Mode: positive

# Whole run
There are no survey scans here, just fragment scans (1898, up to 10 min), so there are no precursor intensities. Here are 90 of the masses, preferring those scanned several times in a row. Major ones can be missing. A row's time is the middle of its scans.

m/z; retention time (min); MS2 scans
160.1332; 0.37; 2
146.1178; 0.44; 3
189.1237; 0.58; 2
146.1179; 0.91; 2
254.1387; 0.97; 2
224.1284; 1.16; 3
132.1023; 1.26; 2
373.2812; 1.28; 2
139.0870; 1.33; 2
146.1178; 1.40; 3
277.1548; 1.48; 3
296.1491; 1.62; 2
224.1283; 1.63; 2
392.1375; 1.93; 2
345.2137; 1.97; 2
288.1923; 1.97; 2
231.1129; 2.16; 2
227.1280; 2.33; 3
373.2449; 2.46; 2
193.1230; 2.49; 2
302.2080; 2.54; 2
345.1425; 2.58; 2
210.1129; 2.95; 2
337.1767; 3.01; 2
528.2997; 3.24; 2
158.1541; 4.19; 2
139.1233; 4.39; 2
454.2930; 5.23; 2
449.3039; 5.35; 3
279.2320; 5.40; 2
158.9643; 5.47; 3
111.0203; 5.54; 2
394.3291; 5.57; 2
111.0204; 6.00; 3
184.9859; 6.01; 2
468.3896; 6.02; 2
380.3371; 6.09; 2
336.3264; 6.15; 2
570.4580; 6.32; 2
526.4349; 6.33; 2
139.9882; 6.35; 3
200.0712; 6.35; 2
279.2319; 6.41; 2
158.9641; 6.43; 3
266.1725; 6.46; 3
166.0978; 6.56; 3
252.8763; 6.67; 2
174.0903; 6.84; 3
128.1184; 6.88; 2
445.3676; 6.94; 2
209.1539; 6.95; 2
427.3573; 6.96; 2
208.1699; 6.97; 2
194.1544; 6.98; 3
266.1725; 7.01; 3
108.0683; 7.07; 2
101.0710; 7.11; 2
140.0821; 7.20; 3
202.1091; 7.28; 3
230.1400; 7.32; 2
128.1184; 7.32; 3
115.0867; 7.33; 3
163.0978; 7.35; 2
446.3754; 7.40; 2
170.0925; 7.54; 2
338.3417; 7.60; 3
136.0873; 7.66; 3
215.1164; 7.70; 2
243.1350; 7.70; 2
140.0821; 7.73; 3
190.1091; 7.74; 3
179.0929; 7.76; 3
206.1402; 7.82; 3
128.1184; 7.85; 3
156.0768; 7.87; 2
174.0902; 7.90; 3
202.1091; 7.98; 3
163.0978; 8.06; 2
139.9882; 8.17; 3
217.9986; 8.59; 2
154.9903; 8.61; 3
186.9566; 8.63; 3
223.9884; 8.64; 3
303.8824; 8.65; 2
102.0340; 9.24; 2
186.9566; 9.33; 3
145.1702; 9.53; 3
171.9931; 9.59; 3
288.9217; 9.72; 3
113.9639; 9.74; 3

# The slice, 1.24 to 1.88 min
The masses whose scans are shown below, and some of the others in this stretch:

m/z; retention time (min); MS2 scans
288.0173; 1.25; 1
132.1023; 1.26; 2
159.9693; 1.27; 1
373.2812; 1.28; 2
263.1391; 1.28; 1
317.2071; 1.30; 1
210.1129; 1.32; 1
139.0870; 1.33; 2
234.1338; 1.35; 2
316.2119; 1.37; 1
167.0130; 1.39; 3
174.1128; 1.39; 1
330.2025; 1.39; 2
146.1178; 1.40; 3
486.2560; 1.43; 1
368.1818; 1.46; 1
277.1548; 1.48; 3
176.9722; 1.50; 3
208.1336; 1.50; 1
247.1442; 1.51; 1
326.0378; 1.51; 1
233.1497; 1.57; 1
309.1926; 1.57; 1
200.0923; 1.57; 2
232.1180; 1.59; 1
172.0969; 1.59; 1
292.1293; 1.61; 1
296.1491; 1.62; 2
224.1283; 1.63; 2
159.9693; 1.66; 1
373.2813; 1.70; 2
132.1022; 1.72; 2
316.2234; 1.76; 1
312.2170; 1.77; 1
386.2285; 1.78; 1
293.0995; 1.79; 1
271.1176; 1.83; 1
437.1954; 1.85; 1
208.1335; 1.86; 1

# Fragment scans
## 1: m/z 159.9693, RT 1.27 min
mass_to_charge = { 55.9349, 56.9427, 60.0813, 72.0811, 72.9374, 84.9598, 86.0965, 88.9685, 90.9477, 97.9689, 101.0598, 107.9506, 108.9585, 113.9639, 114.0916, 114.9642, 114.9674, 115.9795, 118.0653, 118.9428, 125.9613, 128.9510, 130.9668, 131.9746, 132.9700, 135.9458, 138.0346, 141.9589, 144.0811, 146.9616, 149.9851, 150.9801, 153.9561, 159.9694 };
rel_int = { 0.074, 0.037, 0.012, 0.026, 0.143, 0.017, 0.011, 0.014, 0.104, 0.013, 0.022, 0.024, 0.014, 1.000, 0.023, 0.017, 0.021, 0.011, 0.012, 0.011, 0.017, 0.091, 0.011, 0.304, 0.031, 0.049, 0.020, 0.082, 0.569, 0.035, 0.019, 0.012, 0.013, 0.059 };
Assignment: Likely inorganic or metal-containing ion.

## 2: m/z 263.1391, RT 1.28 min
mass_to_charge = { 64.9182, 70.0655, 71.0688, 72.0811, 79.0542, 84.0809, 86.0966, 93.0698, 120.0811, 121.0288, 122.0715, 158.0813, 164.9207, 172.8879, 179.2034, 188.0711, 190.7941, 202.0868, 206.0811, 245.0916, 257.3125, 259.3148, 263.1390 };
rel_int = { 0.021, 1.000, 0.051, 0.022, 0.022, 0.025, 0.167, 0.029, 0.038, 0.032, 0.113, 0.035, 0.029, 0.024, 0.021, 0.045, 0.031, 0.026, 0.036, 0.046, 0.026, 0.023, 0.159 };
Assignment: [M+H]+ of C14H18N2O3; a weak lead is Prolylyphenylalanine, O=C(O)C(Cc1ccccc1)NC(=O)C1CCCN1 or something close to it. Class: Carboxylic acids and derivatives.
Peaks: 263.1390 C14H19N2O3+ precursor | 188.0711 C11H10NO2+ | 86.0966 C5H12N+ | 70.0655 C4H8N+

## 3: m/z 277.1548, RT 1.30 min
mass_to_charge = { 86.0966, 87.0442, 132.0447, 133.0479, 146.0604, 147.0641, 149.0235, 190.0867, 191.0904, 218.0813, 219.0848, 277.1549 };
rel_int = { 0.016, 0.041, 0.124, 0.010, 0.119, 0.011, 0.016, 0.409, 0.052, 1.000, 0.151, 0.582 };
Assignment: Likely formula C15H21N2O3 ([M]+, ion C15H21N2O3+).
Candidates for C15H21N2O3 [M]+, with the chance of each: C[N+](C)(C)CCOC(=O)CC1C(=O)Nc2ccccc21 (in silico): 13% | none of these: 87%
Peaks: 277.1549 C15H21N2O3+ precursor | 218.0813 C12H12NO3+ | 190.0867 C11H12NO2+ | 146.0604 C9H8NO+ | 132.0447 C8H6NO+ | 87.0442 C4H7O2+

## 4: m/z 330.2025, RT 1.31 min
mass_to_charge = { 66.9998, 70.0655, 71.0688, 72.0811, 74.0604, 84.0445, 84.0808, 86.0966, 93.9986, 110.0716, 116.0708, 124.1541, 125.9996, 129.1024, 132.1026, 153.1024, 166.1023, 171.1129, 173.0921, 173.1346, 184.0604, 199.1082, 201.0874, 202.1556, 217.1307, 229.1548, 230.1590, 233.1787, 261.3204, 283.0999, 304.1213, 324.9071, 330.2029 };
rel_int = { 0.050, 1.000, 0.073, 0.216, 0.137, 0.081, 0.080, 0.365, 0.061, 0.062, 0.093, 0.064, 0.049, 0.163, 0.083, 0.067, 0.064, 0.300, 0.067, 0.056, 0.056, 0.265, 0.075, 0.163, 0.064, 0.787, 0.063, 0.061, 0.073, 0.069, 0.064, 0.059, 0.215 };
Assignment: Likely formula C15H27N3O5 ([M+H]+, ion C15H28N3O5+). Class: Carboxylic acids and derivatives.
Candidates for C15H27N3O5 [M+H]+, with the chance of each: Thr-Pro-Ile, CCC(C)C(NC(=O)C1CCCN1C(=O)C(N)C(C)O)C(=O)O: 27% | Thr-Pro-Leu, CC(C)CC(NC(=O)C1CCCN1C(=O)C(N)C(C)O)C(=O)O: 15% | none of these: 58%
Peaks: 330.2029 C15H28N3O5+ precursor | 229.1548 C11H21N2O3+ | 202.1556 C9H20N3O2+ | 201.0874 C8H13N2O4+ | 199.1082 C9H15N2O3+ | 184.0604 C8H10NO4+ | 173.0921 C7H13N2O3+ | 171.1129 C8H15N2O2+ | 153.1024 C8H13N2O+ | 132.1026 C6H14NO2+ | 129.1024 C6H13N2O+ | 116.0708 C5H10NO2+ | 110.0716 C5H8N3+ | 86.0966 C5H12N+ | 84.0808 C5H10N+ | 84.0445 C4H6NO+ | 74.0604 C3H8NO+ | 72.0811 C4H10N+ | 70.0655 C4H8N+

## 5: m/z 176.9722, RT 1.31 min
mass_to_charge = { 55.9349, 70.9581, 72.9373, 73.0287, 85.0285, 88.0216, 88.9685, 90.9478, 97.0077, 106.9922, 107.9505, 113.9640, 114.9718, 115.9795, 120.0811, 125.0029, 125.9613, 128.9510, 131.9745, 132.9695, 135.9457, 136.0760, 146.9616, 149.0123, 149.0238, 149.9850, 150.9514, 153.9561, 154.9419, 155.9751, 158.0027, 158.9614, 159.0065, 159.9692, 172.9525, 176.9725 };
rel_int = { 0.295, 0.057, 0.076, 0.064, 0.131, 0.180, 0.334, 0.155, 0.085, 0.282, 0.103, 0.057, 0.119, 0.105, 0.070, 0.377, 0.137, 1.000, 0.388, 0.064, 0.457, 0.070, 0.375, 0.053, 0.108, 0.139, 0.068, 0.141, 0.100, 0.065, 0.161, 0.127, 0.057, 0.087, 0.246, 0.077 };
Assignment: Likely inorganic or metal-containing ion.

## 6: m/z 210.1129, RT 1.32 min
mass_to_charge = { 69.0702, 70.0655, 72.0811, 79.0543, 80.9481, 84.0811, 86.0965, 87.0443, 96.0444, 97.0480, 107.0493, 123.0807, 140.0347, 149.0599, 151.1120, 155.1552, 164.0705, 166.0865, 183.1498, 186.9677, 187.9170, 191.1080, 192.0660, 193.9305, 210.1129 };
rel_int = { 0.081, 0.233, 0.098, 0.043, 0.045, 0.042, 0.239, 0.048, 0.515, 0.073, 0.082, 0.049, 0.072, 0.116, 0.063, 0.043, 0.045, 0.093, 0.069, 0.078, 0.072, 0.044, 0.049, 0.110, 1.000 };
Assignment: The ion is C11H16NO3+. A better scan would help confirm this.
Peaks: 210.1129 C11H16NO3+ precursor | 166.0865 C9H12NO2+ | 164.0705 C9H10NO2+ | 151.1120 C10H15O+ | 149.0599 C9H9O2+ | 140.0347 C6H6NO3+ | 123.0807 C8H11O+ | 107.0493 C7H7O+ | 96.0444 C5H6NO+ | 87.0443 C4H7O2+ | 86.0965 C5H12N+ | 84.0811 C5H10N+ | 79.0543 C6H7+ | 72.0811 C4H10N+ | 70.0655 C4H8N+ | 69.0702 C5H9+

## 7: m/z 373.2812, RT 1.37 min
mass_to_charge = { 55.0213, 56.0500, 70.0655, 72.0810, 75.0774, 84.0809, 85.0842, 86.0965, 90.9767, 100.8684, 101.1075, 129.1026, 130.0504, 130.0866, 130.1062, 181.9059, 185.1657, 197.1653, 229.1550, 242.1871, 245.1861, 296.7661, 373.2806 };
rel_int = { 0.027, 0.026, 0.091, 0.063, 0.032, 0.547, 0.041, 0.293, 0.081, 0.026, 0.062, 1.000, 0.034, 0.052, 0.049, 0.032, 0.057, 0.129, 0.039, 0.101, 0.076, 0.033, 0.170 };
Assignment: [M+H]+ of C18H36N4O4; a weak lead is Lys-Ile-Leu, CCC(C)C(NC(=O)C(N)CCCCN)C(=O)NC(CC(C)C)C(=O)O or something close to it. Class: Polypeptides.
Peaks: 373.2806 C18H37N4O4+ precursor | 245.1861 C12H25N2O3+ | 242.1871 C12H24N3O2+ | 197.1653 C11H21N2O+ | 185.1657 C10H21N2O+ | 130.0866 C6H12NO2+ | 129.1026 C6H13N2O+ | 101.1075 C5H13N2+ | 86.0965 C5H12N+ | 84.0809 C5H10N+ | 72.0810 C4H10N+ | 70.0655 C4H8N+

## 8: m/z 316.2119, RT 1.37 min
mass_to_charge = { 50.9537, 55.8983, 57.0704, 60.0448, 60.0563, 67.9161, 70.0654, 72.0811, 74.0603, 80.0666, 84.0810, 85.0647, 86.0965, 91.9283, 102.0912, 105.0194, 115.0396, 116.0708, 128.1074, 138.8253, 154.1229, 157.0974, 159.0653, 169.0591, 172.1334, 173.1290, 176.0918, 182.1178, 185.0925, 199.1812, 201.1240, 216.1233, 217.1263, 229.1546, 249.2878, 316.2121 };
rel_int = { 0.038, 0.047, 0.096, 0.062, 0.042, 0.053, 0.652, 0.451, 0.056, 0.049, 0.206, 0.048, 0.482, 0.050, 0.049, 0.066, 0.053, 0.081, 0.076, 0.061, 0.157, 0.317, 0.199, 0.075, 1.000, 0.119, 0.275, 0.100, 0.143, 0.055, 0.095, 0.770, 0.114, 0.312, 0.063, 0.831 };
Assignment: Likely formula C16H29NO5 ([M+H]+, ion C16H30NO5+).
Candidates for C16H29NO5 [M+H]+, with the chance of each: COC(=O)CCC(=O)OCCN1C(C)(C)CC(O)CC1(C)C: 38% | C=C(CC(=O)OC)OOCCN1C(C)(C)CC(O)CC1(C)C: 13% | CC1(C)CC(O)CC(C)(C)N1CCOC(=O)CCCC(=O)O (in silico): 4% | none of these: 45%
Peaks: 316.2121 C16H30NO5+ precursor | 216.1233 C10H18NO4+ | 182.1178 C10H16NO2+ | 176.0918 C7H14NO4+ | 172.1334 C9H18NO2+ | 159.0653 C7H11O4+ | 154.1229 C9H16NO+ | 128.1074 C7H14NO+ | 116.0708 C5H10NO2+ | 115.0396 C5H7O3+ | 102.0912 C5H12NO+ | 86.0965 C5H12N+ | 85.0647 C5H9O+ | 84.0810 C5H10N+ | 74.0603 C3H8NO+ | 72.0811 C4H10N+ | 70.0654 C4H8N+ | 60.0448 C2H6NO+ | 57.0704 C4H9+

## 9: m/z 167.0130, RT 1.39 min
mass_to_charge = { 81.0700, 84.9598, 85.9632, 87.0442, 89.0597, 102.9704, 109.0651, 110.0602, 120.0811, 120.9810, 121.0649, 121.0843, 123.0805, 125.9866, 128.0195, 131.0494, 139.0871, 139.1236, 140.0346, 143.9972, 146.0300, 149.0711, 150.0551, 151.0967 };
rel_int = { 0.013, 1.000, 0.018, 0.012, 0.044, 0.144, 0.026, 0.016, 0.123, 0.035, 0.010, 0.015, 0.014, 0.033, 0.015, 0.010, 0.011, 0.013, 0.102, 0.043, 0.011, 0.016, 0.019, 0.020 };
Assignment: Reads as calcium adduct ion (CaC5H7N2O2+).

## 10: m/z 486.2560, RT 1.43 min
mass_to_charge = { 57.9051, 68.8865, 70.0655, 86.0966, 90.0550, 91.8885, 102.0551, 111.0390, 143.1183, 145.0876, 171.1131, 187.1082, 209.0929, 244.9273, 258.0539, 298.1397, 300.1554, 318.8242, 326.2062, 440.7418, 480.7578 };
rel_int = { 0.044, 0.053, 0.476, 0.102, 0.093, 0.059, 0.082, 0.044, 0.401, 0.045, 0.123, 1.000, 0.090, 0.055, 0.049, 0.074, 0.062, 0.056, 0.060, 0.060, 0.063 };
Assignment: Likely formula C21H35N5O8 ([M+H]+, ion C21H36N5O8+).
Peaks: 300.1554 C13H22N3O5+ | 298.1397 C13H20N3O5+ | 209.0929 C10H13N2O3+ | 187.1082 C8H15N2O3+ | 171.1131 C8H15N2O2+ | 143.1183 C7H15N2O+ | 102.0551 C4H8NO2+ | 90.0550 C3H8NO2+ | 86.0966 C5H12N+ | 70.0655 C4H8N+

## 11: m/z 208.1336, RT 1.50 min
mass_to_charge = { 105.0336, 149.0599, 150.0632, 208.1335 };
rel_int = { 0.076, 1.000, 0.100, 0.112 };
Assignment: [M]+ of C12H18NO2, probably Benzoylcholine, C[N+](C)(C)CCOC(=O)c1ccccc1. Class: Benzene and substituted derivatives.
Candidates for C12H18NO2 [M]+, with the chance of each: Benzoylcholine, C[N+](C)(C)CCOC(=O)c1ccccc1: 82% | none of these: 18%
Peaks: 208.1335 C12H18NO2+ precursor | 149.0599 C9H9O2+ | 105.0336 C7H5O+ benzoyl

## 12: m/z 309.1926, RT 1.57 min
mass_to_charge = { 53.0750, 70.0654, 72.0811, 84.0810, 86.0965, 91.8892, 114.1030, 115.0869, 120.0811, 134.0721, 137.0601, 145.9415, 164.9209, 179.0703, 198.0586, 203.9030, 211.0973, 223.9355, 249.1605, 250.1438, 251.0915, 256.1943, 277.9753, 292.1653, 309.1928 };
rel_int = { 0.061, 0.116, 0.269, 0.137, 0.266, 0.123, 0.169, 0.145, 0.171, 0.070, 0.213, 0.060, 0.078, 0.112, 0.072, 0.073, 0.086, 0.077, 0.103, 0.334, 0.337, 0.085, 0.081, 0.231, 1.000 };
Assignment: Likely formula C15H24N4O3 ([M+H]+, ion C15H25N4O3+).
Candidates for C15H24N4O3 [M+H]+, with the chance of each: COc1cc(CCC(=O)NCCCCNC(=N)N)ccc1O (in silico): 11% | COc1ccc(CCC(=O)NCCCCNC(=N)N)cc1O (in silico): 8% | none of these: 81%
Peaks: 309.1928 C15H25N4O3+ precursor | 292.1653 C15H22N3O3+ | 250.1438 C14H20NO3+ | 249.1605 C14H21N2O2+ | 211.0973 C12H11N4+ | 179.0703 C10H11O3+ | 137.0601 C8H9O2+ | 134.0721 C7H8N3+ | 120.0811 C8H10N+ | 115.0869 C5H11N2O+ | 114.1030 C5H12N3+ | 86.0965 C5H12N+ | 84.0810 C5H10N+ | 72.0811 C4H10N+ | 70.0654 C4H8N+

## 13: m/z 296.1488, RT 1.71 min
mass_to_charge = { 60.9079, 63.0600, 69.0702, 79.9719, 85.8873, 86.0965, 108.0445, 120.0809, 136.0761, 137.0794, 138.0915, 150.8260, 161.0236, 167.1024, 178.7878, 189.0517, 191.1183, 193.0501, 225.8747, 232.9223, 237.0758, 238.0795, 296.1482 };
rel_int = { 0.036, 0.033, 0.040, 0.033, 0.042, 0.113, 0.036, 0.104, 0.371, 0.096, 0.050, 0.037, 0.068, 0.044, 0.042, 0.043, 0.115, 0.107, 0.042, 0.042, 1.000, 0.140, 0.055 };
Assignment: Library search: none. Ranked ion formulas (unconfirmed): C15H22NO5+ 0.29. Losses from the precursor: C3H9N to 237.0758. By mass alone: 136.0761 C8H10NO+, 120.0809 C8H10N+, 86.0965 C5H12N+.

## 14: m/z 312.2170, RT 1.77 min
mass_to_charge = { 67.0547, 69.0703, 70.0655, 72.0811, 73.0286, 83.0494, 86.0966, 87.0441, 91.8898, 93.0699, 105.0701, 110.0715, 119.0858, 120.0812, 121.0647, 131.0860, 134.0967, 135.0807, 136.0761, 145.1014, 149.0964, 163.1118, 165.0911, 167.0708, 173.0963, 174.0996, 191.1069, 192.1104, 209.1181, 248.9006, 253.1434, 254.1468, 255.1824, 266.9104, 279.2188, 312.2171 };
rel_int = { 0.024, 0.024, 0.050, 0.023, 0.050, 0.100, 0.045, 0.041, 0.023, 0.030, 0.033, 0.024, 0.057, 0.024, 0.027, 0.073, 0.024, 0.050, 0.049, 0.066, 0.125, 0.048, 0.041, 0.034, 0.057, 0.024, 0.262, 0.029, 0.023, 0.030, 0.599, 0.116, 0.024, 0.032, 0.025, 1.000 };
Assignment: Likely formula C17H30NO4 ([M]+, ion C17H30NO4+).
Candidates for C17H30NO4 [M]+, with the chance of each: C[N+](C)(C)CCOC(=O)CC1CCC(=O)C1CC=CCCO (in silico): 11% | none of these: 89%
Peaks: 312.2171 C17H30NO4+ precursor | 253.1434 C14H21O4+ | 167.0708 C9H11O3+ | 165.0911 C10H13O2+ | 163.1118 C11H15O+ | 149.0964 C10H13O+ | 145.1014 C11H13+ | 136.0761 C8H10NO+ | 135.0807 C9H11O+ | 134.0967 C9H12N+ | 131.0860 C10H11+ | 121.0647 C8H9O+ | 119.0858 C9H11+ | 105.0701 C8H9+ | 93.0699 C7H9+ | 87.0441 C4H7O2+ | 86.0966 C5H12N+ | 83.0494 C5H7O+ | 73.0286 C3H5O2+ | 70.0655 C4H8N+

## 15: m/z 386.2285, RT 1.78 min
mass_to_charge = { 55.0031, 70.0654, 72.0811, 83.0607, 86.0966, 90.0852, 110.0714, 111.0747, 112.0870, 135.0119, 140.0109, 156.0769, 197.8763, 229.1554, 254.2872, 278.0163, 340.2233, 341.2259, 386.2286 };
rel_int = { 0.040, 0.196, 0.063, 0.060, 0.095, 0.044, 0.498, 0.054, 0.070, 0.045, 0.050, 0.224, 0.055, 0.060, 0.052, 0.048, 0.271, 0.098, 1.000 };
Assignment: Tentative composition C18H32N3O6+.
Peaks: 386.2286 C18H32N3O6+ precursor | 340.2233 C17H30N3O4+ | 229.1554 C11H21N2O3+ | 156.0769 C6H10N3O2+ | 112.0870 C5H10N3+ | 110.0714 C5H8N3+ | 86.0966 C5H12N+ | 83.0607 C4H7N2+ | 72.0811 C4H10N+ | 70.0654 C4H8N+

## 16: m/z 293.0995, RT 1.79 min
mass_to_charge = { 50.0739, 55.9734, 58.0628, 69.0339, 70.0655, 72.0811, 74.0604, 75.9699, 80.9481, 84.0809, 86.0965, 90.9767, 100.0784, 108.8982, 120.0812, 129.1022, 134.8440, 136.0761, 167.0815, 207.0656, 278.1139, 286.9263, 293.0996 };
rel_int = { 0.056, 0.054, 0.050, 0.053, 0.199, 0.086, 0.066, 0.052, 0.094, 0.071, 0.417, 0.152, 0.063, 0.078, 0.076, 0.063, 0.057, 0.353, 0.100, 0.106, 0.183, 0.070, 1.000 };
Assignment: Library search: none. Ranked ion formulas (unconfirmed): C11H13N6O4+ 0.36. By mass alone: 167.0815 C8H11N2O2+, 136.0761 C8H10NO+, 129.1022 C6H13N2O+, 120.0812 C8H10N+, 86.0965 C5H12N+, 84.0809 C5H10N+, 74.0604 C3H8NO+, 72.0811 C4H10N+, 70.0655 C4H8N+, 69.0339 C4H5O+.

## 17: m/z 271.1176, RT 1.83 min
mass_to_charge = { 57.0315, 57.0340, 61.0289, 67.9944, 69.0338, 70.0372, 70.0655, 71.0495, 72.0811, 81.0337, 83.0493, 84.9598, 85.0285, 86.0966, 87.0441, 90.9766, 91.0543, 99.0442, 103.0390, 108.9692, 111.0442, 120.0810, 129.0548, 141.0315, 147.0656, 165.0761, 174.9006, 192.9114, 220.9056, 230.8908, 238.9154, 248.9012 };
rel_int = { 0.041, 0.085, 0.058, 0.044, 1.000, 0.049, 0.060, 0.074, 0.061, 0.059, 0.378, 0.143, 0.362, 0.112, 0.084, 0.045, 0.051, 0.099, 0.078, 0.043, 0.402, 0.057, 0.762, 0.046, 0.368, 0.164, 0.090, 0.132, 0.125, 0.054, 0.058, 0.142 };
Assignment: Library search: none. Formula: undetermined. By mass alone: 165.0761 C6H13O5+, 147.0656 C6H11O4+, 129.0548 C6H9O3+, 120.0810 C8H10N+, 111.0442 C6H7O2+, 103.0390 C4H7O3+, 99.0442 C5H7O2+, 91.0543 C7H7+, 87.0441 C4H7O2+, 86.0966 C5H12N+, 85.0285 C4H5O2+, 83.0493 C5H7O+, 81.0337 C5H5O+, 72.0811 C4H10N+, 71.0495 C4H7O+, 70.0655 C4H8N+, 69.0338 C4H5O+, 61.0289 C2H5O2+, 57.0340 C3H5O+.

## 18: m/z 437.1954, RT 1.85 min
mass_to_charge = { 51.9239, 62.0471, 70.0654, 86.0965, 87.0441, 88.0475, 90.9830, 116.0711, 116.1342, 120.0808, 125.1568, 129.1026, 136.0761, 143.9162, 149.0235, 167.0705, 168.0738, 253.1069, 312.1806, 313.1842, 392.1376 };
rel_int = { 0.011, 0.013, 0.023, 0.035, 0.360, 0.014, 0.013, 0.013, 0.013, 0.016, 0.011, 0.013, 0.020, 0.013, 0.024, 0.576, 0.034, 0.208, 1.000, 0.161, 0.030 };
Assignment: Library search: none. Ranked ion formulas (unconfirmed): C18H33N2O8S+ 0.55. Assuming C18H33N2O8S+: fragments: 312.1806 C16H26NO5+, 253.1069 C13H17O5+, 167.0705 C9H11O3+, 87.0441 C4H7O2+.

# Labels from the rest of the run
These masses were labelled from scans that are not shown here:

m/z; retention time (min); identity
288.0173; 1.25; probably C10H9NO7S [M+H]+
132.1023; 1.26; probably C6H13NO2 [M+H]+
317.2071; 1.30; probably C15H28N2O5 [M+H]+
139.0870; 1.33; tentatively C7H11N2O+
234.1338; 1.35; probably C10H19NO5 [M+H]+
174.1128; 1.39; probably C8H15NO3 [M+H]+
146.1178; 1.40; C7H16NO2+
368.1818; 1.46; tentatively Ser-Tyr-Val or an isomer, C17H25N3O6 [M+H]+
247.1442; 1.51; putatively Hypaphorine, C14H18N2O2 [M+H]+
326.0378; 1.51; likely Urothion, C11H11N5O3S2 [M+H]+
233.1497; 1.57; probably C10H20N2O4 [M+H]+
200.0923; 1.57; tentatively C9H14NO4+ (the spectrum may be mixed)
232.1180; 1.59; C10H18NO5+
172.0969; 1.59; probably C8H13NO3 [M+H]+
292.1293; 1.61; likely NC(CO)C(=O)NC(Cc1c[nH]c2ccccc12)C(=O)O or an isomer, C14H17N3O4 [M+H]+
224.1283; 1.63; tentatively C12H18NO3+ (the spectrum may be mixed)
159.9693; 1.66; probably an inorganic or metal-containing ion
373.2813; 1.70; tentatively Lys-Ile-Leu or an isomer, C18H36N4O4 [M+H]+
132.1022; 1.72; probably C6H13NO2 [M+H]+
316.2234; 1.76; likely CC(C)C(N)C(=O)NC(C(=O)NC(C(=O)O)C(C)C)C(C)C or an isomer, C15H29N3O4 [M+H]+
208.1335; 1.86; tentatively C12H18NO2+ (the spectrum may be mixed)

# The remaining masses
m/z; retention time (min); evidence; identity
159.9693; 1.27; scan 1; probably an inorganic or metal-containing ion
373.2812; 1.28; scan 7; tentatively Lys-Ile-Leu or an isomer, C18H36N4O4 [M+H]+
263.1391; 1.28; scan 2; tentatively Prolylyphenylalanine or an isomer, C14H18N2O3 [M+H]+
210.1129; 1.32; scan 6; probably C11H16NO3+
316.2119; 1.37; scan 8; probably C16H29NO5 [M+H]+
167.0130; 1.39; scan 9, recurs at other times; probably a calcium adduct ion (perhaps background, or a peak's tail)
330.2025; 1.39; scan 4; probably C15H27N3O5 [M+H]+
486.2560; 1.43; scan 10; probably C21H35N5O8 [M+H]+
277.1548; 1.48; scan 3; probably C15H21N2O3 [M]+
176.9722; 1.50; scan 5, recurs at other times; probably an inorganic or metal-containing ion (perhaps background, or a peak's tail)
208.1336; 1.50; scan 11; likely Benzoylcholine, C12H18NO2 [M]+
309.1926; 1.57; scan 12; probably C15H24N4O3 [M+H]+
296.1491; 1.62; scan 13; unknown
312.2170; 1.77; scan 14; probably C17H30NO4 [M]+
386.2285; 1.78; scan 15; tentatively C18H32N3O6+
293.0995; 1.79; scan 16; unknown
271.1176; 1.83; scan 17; unknown
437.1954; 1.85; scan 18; unknown